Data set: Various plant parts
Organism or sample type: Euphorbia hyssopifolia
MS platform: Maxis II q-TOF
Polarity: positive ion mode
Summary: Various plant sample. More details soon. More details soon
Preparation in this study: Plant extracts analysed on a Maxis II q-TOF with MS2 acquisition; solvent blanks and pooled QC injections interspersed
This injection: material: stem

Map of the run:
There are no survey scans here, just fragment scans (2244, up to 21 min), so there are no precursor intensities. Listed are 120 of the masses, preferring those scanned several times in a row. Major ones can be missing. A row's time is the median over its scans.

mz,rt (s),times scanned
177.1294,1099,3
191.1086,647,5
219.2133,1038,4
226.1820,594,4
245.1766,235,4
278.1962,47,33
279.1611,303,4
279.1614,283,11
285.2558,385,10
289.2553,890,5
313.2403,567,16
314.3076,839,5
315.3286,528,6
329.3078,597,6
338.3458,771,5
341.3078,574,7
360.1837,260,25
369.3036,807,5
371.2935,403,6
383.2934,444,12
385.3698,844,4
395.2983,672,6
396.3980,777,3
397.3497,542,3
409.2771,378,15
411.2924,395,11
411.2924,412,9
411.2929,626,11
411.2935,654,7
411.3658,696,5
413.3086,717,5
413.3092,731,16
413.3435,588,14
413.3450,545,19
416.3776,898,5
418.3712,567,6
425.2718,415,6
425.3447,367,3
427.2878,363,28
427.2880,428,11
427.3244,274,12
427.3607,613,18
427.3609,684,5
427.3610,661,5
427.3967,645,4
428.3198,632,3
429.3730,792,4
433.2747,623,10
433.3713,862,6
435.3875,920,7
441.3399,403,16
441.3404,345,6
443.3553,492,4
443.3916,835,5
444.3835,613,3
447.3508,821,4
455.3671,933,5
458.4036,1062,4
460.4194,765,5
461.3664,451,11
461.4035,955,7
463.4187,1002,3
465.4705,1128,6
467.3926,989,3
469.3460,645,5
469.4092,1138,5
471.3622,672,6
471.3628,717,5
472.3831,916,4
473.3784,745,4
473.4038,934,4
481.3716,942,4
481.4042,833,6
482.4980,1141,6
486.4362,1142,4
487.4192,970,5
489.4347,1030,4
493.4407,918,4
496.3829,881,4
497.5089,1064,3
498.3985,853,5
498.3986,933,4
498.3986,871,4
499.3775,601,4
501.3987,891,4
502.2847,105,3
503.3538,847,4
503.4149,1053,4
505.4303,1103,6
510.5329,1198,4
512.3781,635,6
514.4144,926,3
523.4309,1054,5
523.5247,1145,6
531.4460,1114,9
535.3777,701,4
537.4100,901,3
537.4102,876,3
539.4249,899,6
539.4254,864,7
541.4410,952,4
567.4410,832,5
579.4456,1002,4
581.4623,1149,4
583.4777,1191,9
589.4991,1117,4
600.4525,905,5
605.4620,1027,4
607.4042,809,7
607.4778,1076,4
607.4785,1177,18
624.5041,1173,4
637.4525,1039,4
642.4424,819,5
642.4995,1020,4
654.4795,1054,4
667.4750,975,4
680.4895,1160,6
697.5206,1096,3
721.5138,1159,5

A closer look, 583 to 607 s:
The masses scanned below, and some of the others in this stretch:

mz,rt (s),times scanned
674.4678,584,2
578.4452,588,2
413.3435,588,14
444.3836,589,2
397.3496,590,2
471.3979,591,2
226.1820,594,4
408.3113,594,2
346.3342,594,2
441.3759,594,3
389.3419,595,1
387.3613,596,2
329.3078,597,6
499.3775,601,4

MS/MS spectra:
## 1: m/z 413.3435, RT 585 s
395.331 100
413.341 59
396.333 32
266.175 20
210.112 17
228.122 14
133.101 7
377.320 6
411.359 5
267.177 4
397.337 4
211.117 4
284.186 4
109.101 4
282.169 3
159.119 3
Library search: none. No confident formula. Neutral losses: H2O to 395.331. Fragments with one fitting formula: 133.101 C10H13+.

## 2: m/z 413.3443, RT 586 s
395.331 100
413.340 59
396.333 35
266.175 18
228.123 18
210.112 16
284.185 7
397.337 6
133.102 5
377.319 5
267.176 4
Best ion formula, uncertain: C28H45O2+. The call may need more than this one scan. Estimated probability 0.58.
Possible structures for C28H44O2 [M+H]+ (probability): 0.11 CC1CCC2(CC1)OC1CC3C4CC=C5CC(O)CCC5(C)C4CCC3(C)C1C2C | 0.89 other

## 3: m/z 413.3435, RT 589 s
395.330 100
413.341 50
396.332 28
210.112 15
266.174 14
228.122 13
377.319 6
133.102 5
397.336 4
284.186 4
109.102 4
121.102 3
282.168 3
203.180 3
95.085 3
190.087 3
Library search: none. Tentative formulas, best first: C28H45O2+ 0.85. Neutral losses: H2O to 395.330. Fragments with one fitting formula: 133.102 C10H13+.

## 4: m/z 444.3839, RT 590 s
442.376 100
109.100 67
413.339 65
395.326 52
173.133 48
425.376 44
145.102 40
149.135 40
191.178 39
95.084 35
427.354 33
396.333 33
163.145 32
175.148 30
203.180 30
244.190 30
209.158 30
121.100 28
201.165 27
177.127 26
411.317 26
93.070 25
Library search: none. No confident formula. Neutral losses: NH3 to 427.354, CH5N to 413.339. Fragments with one fitting formula: 173.133 C13H17+, 163.145 C7H19N2O2+, 93.070 C7H9+.

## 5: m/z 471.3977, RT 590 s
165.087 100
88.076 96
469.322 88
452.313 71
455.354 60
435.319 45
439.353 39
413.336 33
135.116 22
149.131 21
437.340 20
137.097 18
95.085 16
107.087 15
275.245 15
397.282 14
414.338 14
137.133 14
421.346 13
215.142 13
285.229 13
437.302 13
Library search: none. No confident formula. Fragments with one fitting formula: 137.133 C10H17+, 137.097 C9H13O+, 88.076 C4H10NO+.

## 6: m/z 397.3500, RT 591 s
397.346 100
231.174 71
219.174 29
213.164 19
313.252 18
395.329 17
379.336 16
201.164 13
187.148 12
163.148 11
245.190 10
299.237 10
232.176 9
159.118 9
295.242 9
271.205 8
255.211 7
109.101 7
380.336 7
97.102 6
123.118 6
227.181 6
The ion is C28H45O+. Estimated probability 0.97. Likely class: Steroids and steroid derivatives.

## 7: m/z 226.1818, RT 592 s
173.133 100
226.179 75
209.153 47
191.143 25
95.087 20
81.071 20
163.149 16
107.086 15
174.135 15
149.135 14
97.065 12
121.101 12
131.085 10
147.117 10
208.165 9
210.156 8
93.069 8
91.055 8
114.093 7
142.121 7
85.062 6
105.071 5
The ion is C13H24NO2+. Estimated probability 1.00.

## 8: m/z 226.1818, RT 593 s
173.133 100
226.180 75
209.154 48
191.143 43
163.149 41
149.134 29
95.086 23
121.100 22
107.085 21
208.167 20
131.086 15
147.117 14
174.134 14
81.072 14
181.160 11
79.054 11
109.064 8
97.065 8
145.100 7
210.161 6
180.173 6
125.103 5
The ion is C13H24NO2+. Estimated probability 1.00.

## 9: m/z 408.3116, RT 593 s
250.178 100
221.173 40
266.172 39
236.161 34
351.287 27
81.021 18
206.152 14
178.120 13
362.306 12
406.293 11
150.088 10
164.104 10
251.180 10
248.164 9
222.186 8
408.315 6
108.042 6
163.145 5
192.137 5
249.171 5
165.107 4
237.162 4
Best ion formula, uncertain: C22H43NNaO4+. This ion alone may not settle the call. Estimated probability 0.76.

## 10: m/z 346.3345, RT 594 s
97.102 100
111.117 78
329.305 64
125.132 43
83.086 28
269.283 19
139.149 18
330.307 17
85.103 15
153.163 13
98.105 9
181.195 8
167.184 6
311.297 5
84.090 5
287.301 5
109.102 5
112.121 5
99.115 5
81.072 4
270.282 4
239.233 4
C20H44NO3+; most likely C20H40O3 as [M+NH4]+. No structure assigned. Estimated probability 0.98.

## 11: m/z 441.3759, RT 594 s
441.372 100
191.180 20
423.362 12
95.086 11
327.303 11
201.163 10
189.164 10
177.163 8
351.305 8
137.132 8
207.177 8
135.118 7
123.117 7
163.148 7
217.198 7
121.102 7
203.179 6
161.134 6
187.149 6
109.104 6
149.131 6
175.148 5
The ion is C30H49O2+. Estimated probability 1.00.

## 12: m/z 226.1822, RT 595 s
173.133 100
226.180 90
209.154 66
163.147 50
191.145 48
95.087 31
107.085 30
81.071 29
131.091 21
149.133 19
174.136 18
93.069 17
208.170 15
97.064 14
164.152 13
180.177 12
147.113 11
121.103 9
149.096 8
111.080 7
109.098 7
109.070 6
The ion is C13H24NO2+. A better scan would help confirm this. Estimated probability 0.98.

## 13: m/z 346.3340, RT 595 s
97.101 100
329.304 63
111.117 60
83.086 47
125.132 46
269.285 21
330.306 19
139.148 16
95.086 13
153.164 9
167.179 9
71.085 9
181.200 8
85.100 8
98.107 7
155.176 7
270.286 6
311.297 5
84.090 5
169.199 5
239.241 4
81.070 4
C20H44NO3+; most likely C20H40O3 as [M+NH4]+. No structure assigned. Estimated probability 0.98.

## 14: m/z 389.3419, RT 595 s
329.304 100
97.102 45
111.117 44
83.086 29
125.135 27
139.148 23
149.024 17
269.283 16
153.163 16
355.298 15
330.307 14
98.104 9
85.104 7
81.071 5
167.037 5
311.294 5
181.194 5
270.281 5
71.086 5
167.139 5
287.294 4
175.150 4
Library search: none. Tentative formulas, best first: C21H45N2O4+ 0.15. Fragments with one fitting formula: 153.163 C11H21+, 139.148 C10H19+, 111.117 C8H15+, 97.102 C7H13+, 83.086 C6H11+.

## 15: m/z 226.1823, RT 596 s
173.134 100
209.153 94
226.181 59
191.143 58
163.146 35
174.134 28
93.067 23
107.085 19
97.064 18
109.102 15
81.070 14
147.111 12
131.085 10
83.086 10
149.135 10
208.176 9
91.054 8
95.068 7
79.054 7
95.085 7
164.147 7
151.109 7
The ion is C13H24NO2+. Estimated probability 0.99.
Possible structures (probability): 0.10 CC(=O)C=CC12OC1(C)CCCC2(C)C as [M+NH4]+ | 0.04 6-amino-6-(1-cyclohexylethyl)oxan-2-one, CC(C1CCCCC1)C1(N)CCCC(=O)O1 as [M+H]+ | 0.03 CC1(C)OC1CCC1=CCCC(C=O)C1 as [M+NH4]+ | 0.83 other

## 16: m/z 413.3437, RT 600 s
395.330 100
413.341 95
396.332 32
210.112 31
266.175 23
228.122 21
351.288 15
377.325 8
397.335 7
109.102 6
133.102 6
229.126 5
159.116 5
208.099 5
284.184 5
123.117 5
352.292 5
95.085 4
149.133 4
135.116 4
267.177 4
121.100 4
Best ion formula, uncertain: C28H45O2+. A better scan would help confirm this.

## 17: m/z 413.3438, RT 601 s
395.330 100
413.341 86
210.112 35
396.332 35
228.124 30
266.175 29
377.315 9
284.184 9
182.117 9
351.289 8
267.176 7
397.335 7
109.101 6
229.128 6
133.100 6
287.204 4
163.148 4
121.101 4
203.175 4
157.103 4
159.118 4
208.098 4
Best ion formula, uncertain: C28H45O2+. A better scan would help confirm this.

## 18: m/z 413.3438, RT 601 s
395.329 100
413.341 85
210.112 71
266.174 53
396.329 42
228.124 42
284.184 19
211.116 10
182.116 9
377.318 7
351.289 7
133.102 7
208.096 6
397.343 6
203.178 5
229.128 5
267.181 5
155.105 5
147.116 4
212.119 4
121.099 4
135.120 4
Best ion formula, uncertain: C28H45O2+. A better scan would help confirm this. Some main peaks are unassigned, so the spectrum may be mixed.

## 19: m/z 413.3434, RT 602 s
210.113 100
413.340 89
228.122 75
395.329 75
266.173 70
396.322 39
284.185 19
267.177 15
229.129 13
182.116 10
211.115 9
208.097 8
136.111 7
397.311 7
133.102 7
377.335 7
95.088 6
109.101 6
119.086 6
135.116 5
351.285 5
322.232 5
Best ion formula, uncertain: C28H45O2+. A better scan would help confirm this. Some main peaks are unassigned, so the spectrum may be mixed.

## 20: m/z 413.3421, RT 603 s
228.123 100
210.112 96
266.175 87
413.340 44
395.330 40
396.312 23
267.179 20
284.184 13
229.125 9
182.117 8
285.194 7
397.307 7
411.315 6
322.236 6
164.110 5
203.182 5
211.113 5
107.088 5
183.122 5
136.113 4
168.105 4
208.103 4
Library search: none. Tentative formulas, best first: C23H45N2O4+ 0.89. If right, neutral C23H44N2O4, [M+H]+. Neutral losses: NH3 to 396.312, H2O to 395.330.

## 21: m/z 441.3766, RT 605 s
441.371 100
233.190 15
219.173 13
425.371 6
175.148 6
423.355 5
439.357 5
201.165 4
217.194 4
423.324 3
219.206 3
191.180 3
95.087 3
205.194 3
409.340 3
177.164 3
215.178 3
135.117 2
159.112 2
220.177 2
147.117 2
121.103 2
The ion is C30H49O2+. A better scan would help confirm this.

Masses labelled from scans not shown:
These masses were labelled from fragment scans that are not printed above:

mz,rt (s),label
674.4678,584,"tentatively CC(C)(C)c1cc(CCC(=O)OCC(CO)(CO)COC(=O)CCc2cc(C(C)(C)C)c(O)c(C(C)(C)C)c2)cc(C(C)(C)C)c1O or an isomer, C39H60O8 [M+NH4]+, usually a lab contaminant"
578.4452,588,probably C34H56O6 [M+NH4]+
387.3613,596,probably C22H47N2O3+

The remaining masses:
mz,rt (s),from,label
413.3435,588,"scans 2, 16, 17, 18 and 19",tentatively C28H45O2+
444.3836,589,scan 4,unknown
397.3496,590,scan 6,C28H45O+
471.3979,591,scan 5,unknown
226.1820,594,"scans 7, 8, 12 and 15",C13H24NO2+
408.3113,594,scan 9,tentatively C22H43NNaO4+
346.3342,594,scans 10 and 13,probably C20H40O3 [M+NH4]+
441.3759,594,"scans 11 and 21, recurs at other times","C30H49O2+ (perhaps background, or a peak's tail)"
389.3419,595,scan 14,unknown
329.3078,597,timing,probably [M+H]+ of the molecule that gives 346.3342 (C20H40O3)
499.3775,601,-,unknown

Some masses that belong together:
- At 594 s, 2 masses probably come from one molecule, C20H40O3: 346.3342 [M+NH4]+ and 329.3078 [M+H]+.